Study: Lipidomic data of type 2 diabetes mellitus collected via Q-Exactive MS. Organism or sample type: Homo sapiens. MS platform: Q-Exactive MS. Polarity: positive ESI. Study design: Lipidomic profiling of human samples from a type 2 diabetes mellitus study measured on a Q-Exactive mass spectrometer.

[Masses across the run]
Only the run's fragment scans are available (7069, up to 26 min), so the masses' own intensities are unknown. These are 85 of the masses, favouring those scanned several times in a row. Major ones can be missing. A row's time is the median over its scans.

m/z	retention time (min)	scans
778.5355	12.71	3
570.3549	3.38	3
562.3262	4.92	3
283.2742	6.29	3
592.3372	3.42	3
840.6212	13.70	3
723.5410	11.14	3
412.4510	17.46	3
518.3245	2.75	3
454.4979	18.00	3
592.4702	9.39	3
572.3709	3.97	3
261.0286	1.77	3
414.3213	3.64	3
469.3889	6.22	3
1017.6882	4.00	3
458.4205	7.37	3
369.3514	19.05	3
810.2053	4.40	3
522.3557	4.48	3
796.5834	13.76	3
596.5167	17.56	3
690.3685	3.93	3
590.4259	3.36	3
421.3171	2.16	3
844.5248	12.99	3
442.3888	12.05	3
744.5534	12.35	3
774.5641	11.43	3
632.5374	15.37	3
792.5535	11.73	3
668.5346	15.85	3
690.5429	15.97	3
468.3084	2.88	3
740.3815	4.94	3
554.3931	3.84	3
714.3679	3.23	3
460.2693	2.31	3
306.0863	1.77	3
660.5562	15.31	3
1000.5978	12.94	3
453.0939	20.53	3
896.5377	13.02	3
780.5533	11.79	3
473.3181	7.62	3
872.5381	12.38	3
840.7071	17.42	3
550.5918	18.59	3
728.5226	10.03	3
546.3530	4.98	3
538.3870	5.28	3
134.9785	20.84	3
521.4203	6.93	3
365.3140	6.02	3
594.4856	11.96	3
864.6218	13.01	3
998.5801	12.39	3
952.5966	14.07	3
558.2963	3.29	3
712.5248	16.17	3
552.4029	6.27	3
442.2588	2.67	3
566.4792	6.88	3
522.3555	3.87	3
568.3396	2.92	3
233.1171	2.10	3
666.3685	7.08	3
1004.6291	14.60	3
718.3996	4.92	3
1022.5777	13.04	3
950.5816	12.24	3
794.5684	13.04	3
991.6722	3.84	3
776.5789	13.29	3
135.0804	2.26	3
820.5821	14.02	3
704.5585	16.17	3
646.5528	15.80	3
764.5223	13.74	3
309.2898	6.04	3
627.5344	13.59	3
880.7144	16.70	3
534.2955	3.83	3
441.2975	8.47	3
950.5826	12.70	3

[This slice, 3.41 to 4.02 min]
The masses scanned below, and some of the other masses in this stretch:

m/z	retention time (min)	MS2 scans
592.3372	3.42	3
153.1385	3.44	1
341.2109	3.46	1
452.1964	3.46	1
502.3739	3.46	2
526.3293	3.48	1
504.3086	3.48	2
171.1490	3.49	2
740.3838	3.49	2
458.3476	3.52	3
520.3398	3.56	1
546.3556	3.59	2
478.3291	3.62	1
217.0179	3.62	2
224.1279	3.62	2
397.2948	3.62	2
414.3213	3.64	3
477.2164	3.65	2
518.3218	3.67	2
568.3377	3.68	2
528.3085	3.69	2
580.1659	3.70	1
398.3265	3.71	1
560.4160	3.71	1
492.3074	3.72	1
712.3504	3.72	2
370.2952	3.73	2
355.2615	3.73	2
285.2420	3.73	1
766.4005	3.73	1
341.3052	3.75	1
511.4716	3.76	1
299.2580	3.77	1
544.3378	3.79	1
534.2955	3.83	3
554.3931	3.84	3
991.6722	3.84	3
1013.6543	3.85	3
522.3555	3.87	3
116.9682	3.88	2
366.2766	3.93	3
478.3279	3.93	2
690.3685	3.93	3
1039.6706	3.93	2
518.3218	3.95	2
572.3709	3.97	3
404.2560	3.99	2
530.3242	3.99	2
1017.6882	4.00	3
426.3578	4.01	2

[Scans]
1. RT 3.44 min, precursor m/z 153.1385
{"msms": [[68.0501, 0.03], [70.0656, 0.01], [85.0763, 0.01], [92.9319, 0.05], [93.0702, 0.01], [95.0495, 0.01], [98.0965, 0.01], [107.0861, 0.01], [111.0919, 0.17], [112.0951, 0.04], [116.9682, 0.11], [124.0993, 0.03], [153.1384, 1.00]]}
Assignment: The ion is C9H17N2+.
Annotated peaks: 68.0501 C4H6N+ (C5H11N lost); 70.0656 C4H8N+ (C5H9N lost); 85.0763 C4H9N2+ (C5H8 lost); 93.0702 C7H9+ (C2H8N2 lost); 98.0965 C6H12N+ (C3H5N lost); 107.0861 C8H11+ (CH6N2 lost); 111.0919 C6H11N2+ (C3H6 lost); 153.1384 precursor

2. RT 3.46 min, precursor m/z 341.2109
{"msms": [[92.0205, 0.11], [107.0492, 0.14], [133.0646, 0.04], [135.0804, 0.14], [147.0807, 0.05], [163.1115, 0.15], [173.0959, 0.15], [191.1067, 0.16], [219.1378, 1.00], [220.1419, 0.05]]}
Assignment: C22H29O3+; most likely C22H28O3 as [M+H]+. No structure assigned.
Annotated peaks: 107.0492 C7H7O+; 133.0646 C9H9O+; 135.0804 C9H11O+; 147.0807 C10H11O+ (C12H18O2 lost); 163.1115 C11H15O+ (C11H14O2 lost); 173.0959 C12H13O+ (C10H16O2 lost); 191.1067 C12H15O2+ (C10H14O lost); 219.1378 C14H19O2+ (C8H10O lost)

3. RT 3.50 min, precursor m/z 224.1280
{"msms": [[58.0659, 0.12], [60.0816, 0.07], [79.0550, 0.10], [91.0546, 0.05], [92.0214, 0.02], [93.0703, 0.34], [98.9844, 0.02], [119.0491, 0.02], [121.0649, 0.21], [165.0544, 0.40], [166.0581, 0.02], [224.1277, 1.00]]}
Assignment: The ion is C12H18NO3+.
Annotated peaks: 58.0659 C3H8N+ (C9H10O3 lost); 60.0816 C3H10N+ (C9H8O3 lost); 79.0550 C6H7+ (C6H11NO3 lost); 91.0546 C7H7+ (C5H11NO3 lost); 93.0703 C7H9+ (C5H9NO3 lost); 119.0491 C8H7O+ (C4H11NO2 lost); 121.0649 C8H9O+ (C4H9NO2 lost); 165.0544 C9H9O3+ (C3H9N lost); 224.1277 precursor
Candidates for C12H18NO3 [M]+, with the chance of each: 10% tyrosine betaine, C[N+](C)(C)C(Cc1ccc(O)cc1)C(=O)O; 5% C[N+](C)(C)CC(OC(=O)O)c1ccccc1 (in silico); 85% something else

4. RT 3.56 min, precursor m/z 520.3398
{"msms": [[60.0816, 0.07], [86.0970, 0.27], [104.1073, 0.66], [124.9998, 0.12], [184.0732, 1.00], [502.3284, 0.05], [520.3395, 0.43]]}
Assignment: Level 3: LPC 18:2 | C26H50NO7P | [M+H]+. Double-bond position and branching are not determined.
Annotated peaks: 60.0816 C3H10N+; 86.0970 C5H12N+; 104.1073 C5H14NO+; 124.9998 C2H6O4P+; 184.0732 C5H15NO4P+; 520.3395 precursor

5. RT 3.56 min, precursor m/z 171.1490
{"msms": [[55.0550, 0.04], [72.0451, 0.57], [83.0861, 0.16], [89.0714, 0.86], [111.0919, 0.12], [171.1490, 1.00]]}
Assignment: C9H19N2O+; most likely C9H18N2O as [M+H]+. No structure assigned.
Annotated peaks: 55.0550 C4H7+ (C5H12N2O lost); 72.0451 C3H6NO+ (C6H13N lost); 83.0861 C6H11+ (C3H8N2O lost); 89.0714 C3H9N2O+ (C6H10 lost); 111.0919 C6H11N2+ (C3H8O lost); 171.1490 precursor
Candidates for C9H18N2O [M+H]+, with the chance of each: 28% 3-Cyclohexyl-1,1-dimethylurea, CN(C)C(=O)NC1CCCCC1; 72% something else

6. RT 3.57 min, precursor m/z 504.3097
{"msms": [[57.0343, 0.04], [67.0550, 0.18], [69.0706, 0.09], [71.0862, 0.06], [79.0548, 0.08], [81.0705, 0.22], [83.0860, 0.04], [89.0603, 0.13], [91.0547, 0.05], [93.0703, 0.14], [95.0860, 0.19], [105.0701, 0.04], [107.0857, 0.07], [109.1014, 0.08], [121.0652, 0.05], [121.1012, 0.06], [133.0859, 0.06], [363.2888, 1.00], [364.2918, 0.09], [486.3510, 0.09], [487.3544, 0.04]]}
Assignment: [M+H]+ of LPE 20:3, C25H46NO7P (rule-based lipid annotation). Double-bond position and branching are not determined.
Annotated peaks: 57.0343 C3H5O+; 67.0550 C5H7+; 69.0706 C5H9+; 71.0862 C5H11+; 79.0548 C6H7+; 81.0705 C6H9+; 83.0860 C6H11+; 91.0547 C7H7+; 93.0703 C7H9+; 95.0860 C7H11+; 105.0701 C8H9+; 107.0857 C8H11+; 109.1014 C8H13+; 121.0652 C8H9O+; 121.1012 C9H13+

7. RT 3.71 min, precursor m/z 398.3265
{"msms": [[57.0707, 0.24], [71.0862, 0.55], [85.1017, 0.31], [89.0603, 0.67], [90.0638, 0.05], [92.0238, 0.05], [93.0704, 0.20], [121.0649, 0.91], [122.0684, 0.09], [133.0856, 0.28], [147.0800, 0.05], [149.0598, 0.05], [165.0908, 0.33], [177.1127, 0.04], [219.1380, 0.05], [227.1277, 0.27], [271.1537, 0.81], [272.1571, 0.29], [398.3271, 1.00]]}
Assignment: C23H44NO4+; most likely C23H40O4 as [M+NH4]+. No structure assigned. Likely class: Phenol ethers.
Annotated peaks: 57.0707 C4H9+; 71.0862 C5H11+; 85.1017 C6H13+; 93.0704 C7H9+; 121.0649 C8H9O+; 147.0800 C10H11O+; 149.0598 C9H9O2+; 165.0908 C10H13O2+; 227.1277 C12H19O4+ (C11H25N lost); 398.3271 precursor

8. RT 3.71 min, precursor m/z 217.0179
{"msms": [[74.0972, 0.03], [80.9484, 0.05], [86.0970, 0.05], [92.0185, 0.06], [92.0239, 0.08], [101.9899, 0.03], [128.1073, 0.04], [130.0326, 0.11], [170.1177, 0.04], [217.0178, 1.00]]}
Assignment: No confident match or formula.

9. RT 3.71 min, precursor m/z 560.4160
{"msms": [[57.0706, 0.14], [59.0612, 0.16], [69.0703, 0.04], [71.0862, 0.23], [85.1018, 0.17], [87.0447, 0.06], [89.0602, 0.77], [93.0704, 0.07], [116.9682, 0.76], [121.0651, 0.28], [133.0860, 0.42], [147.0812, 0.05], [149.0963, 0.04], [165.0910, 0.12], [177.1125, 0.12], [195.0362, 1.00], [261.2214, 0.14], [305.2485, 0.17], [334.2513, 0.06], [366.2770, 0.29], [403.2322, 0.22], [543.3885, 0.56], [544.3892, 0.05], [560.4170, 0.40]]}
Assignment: C30H58NO8+; most likely C30H54O8 as [M+NH4]+. No structure assigned.
Annotated peaks: 57.0706 C4H9+; 69.0703 C5H9+; 71.0862 C5H11+; 85.1018 C6H13+; 87.0447 C4H7O2+; 93.0704 C7H9+; 121.0651 C8H9O+; 147.0812 C10H11O+; 149.0963 C10H13O+; 165.0910 C10H13O2+; 261.2214 C18H29O+; 305.2485 C20H33O2+; 366.2770 C22H38O4+•; 560.4170 precursor
Candidates for C30H54O8 [M+NH4]+, with the chance of each: 15% CCCCCCCCCCc1ccc(OCCOCCOCCOCCOCCOCCOCCO)cc1 (in silico); 85% something else

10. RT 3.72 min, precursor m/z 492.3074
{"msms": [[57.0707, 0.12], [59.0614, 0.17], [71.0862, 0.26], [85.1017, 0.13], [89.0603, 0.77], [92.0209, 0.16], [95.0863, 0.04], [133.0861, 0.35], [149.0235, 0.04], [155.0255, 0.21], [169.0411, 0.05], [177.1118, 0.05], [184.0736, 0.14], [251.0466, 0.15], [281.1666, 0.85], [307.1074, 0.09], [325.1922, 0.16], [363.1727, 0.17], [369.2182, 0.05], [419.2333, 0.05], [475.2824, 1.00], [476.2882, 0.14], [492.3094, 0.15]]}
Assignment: Precursor loses NH3 to 475.2824. Fragments with one fitting formula: 133.0861 C6H13O3+, 89.0603 C4H9O2+, 85.1017 C6H13+, 71.0862 C5H11+.

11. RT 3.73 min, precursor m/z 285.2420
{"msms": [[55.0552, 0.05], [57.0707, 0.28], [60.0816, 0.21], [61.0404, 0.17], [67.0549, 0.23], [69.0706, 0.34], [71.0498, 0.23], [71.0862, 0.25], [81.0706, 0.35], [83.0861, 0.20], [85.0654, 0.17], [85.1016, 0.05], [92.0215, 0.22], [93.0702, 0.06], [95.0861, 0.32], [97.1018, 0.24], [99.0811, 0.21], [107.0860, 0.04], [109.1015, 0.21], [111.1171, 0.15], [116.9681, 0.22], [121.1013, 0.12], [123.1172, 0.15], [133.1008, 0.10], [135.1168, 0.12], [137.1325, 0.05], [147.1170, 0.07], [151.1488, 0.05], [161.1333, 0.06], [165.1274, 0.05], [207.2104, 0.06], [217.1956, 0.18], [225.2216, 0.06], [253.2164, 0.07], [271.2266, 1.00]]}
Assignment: C17H33O3+; most likely C17H32O3 as [M+H]+. No structure assigned.
Annotated peaks: 55.0552 C4H7+; 57.0707 C4H9+; 67.0549 C5H7+; 69.0706 C5H9+; 71.0498 C4H7O+; 71.0862 C5H11+; 81.0706 C6H9+; 83.0861 C6H11+; 85.0654 C5H9O+; 85.1016 C6H13+; 93.0702 C7H9+; 95.0861 C7H11+ (C10H22O3 lost); 97.1018 C7H13+ (C10H20O3 lost); 99.0811 C6H11O+ (C11H22O2 lost); 107.0860 C8H11+; 109.1015 C8H13+ (C9H20O3 lost); 111.1171 C8H15+ (C9H18O3 lost); 121.1013 C9H13+; 123.1172 C9H15+ (C8H18O3 lost); 133.1008 C10H13+; 135.1168 C10H15+; 137.1325 C10H17+ (C7H16O3 lost); 147.1170 C11H15+; 151.1488 C11H19+ (C6H14O3 lost); 207.2104 C15H27+ (C2H6O3 lost); 217.1956 C16H25+; 225.2216 C15H29O+ (C2H4O2 lost); 253.2164 C16H29O2+ (CH4O lost); 271.2266 C16H31O3+ (CH2 lost)
Candidates for C17H32O3 [M+H]+, with the chance of each: 10% methyl 12-oxohexadecanoate, CCCCC(=O)CCCCCCCCCCC(=O)OC; 3% methyl 11-oxohexadecanoate, CCCCCC(=O)CCCCCCCCCC(=O)OC; 87% something else

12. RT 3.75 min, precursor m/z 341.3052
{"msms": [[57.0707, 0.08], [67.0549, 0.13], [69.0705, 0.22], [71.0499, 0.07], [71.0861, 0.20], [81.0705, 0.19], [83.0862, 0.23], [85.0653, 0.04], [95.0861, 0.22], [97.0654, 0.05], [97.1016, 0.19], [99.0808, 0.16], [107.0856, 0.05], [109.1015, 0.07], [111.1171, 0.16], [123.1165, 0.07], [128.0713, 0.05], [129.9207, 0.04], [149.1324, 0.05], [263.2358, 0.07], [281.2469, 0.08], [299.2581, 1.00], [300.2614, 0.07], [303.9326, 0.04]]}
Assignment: C21H41O3+; most likely C21H40O3 as [M+H]+. No structure assigned.
Annotated peaks: 57.0707 C4H9+; 67.0549 C5H7+; 69.0705 C5H9+; 71.0499 C4H7O+; 71.0861 C5H11+; 81.0705 C6H9+; 83.0862 C6H11+; 85.0653 C5H9O+; 95.0861 C7H11+; 97.0654 C6H9O+; 97.1016 C7H13+; 99.0808 C6H11O+; 107.0856 C8H11+; 109.1015 C8H13+; 111.1171 C8H15+; 123.1165 C9H15+; 149.1324 C11H17+; 299.2581 C18H35O3+ (C3H6 lost)

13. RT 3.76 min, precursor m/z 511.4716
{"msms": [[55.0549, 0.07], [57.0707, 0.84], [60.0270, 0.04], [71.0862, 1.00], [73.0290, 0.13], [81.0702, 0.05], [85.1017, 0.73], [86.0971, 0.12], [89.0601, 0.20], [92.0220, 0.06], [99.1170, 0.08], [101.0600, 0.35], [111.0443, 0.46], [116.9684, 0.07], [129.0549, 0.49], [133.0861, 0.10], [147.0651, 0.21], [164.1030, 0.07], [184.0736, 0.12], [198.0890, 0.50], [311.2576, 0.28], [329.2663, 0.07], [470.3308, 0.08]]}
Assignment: Fragments with one fitting formula: 133.0861 C6H13O3+, 129.0549 C6H9O3+, 111.0443 C6H7O2+, 101.0600 C5H9O2+, 99.1170 C7H15+, 89.0601 C4H9O2+, 86.0971 C5H12N+, 85.1017 C6H13+, 73.0290 C3H5O2+, 71.0862 C5H11+, 55.0549 C4H7+.

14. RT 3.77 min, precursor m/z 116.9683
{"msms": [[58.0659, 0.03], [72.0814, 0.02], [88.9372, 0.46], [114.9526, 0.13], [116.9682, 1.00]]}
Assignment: Likely inorganic or metal-containing ion.

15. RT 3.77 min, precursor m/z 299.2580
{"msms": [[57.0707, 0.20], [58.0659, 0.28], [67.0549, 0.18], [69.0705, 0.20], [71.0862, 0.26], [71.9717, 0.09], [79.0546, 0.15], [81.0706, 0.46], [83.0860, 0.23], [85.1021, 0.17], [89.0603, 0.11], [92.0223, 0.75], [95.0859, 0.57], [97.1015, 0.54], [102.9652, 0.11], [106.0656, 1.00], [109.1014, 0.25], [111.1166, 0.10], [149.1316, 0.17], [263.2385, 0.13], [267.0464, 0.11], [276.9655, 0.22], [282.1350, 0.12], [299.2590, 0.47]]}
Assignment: The ion is C18H35O3+.
Annotated peaks: 57.0707 C4H9+; 67.0549 C5H7+; 69.0705 C5H9+; 71.0862 C5H11+; 79.0546 C6H7+; 81.0706 C6H9+; 83.0860 C6H11+; 85.1021 C6H13+; 95.0859 C7H11+; 97.1015 C7H13+; 109.1014 C8H13+ (C10H22O3 lost); 111.1166 C8H15+ (C10H20O3 lost); 263.2385 C18H31O+ (2 H2O lost); 299.2590 precursor
Candidates, with the chance of each: 25% FA 18:1+1O, CCCCCCCCC1OC1CCCCCCCC(=O)O as [M+H]+; 5% 9,10-Dihydroxystearic acid, CCCCCCCCC(O)C(O)CCCCCCCC(=O)O as [M+H-H2O]+; 70% something else

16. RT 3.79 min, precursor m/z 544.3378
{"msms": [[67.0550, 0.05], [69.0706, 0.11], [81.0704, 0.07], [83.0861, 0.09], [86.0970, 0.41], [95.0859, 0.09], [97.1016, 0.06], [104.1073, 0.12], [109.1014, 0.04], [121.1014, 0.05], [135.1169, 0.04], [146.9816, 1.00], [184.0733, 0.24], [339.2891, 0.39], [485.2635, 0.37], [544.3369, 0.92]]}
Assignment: The ion is C26H52NNaO7P+.
Annotated peaks: 67.0550 C5H7+; 69.0706 C5H9+; 81.0704 C6H9+; 83.0861 C6H11+; 86.0970 C5H12N+; 95.0859 C7H11+; 97.1016 C7H13+; 104.1073 C5H14NO+; 109.1014 C8H13+; 121.1014 C9H13+; 135.1169 C10H15+; 146.9816 C2H5NaO4P+; 339.2891 C19H40NaO3+; 544.3369 precursor

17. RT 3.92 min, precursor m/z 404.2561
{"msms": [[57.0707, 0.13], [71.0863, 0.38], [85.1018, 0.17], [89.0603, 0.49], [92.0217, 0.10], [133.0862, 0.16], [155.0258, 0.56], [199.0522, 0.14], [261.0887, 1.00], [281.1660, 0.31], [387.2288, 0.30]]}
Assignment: C21H39ClNO4+; most likely C21H35ClO4 as [M+NH4]+. No structure assigned.
Annotated peaks: 57.0707 C4H9+; 71.0863 C5H11+; 85.1018 C6H13+; 155.0258 C8H8ClO+; 199.0522 C10H12ClO2+; 261.0887 C12H18ClO4+ (C9H21N lost)
Candidates for C21H35ClO4 [M+NH4]+, with the chance of each: 8% 2-[2-[2-(2-chloro-4-nonylphenoxy)ethoxy]ethoxy]ethanol, CCCCCCCCCc1ccc(OCCOCCOCCO)c(Cl)c1; 8% CCCCCCC(C)(C)c1ccc(OCCOCCOCCO)c(Cl)c1 (in silico); 84% something else

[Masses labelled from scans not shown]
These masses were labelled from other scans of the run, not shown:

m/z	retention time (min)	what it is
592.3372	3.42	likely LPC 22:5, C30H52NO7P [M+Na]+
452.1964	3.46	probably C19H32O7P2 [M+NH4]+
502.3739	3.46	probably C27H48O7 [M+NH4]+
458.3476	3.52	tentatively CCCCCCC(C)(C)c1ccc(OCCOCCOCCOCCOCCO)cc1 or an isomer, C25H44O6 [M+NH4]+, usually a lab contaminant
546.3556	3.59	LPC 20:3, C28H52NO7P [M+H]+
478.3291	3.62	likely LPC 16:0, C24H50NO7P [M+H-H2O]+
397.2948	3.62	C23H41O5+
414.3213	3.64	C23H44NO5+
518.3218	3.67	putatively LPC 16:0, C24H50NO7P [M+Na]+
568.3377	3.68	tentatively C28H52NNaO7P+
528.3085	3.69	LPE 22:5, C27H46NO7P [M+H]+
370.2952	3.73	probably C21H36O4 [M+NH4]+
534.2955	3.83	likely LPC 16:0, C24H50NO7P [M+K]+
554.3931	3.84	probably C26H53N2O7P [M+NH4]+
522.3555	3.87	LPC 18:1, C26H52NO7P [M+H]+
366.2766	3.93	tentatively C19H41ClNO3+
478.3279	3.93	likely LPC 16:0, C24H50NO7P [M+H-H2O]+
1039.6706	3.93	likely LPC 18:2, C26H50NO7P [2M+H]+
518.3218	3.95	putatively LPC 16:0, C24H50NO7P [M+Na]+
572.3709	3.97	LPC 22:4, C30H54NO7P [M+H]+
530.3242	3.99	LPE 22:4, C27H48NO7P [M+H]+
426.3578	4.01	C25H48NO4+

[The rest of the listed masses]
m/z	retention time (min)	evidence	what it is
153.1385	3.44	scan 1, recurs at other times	C9H17N2+ (perhaps background, or a peak's tail)
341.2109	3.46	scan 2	probably C22H28O3 [M+H]+
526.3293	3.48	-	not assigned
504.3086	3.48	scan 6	LPE 20:3, C25H46NO7P [M+H]+
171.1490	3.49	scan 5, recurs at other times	probably C9H18N2O [M+H]+ (perhaps background, or a peak's tail)
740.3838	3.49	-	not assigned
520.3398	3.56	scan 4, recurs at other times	LPC 18:2, C26H50NO7P [M+H]+ (perhaps background, or a peak's tail)
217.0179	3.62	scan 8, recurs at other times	not assigned (perhaps background, or a peak's tail)
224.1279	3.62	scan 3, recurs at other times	C12H18NO3+ (perhaps background, or a peak's tail)
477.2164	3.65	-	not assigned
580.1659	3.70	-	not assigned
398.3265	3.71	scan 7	probably C23H40O4 [M+NH4]+
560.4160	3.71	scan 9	probably C30H54O8 [M+NH4]+
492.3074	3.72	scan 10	not assigned
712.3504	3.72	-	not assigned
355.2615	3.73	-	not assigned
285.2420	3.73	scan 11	probably C17H32O3 [M+H]+
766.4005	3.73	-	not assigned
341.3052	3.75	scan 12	probably C21H40O3 [M+H]+
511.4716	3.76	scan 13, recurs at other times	not assigned (perhaps background, or a peak's tail)
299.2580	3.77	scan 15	C18H35O3+
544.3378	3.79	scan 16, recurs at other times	C26H52NNaO7P+ (perhaps background, or a peak's tail)
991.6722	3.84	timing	probably [2M+H]+ of the molecule that gives 534.2955 (likely LPC 16:0)
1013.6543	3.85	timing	probably [2M+Na]+ of the molecule that gives 534.2955 (likely LPC 16:0)
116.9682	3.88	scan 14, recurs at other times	probably an inorganic or metal-containing ion (perhaps background, or a peak's tail)
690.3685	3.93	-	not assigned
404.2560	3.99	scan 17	probably C21H35ClO4 [M+NH4]+
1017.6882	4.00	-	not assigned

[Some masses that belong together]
- At 3.83 min, 3 masses probably come from one molecule, likely LPC 16:0 (C24H50NO7P): 534.2955 [M+K]+, 991.6722 [2M+H]+ and 1013.6543 [2M+Na]+.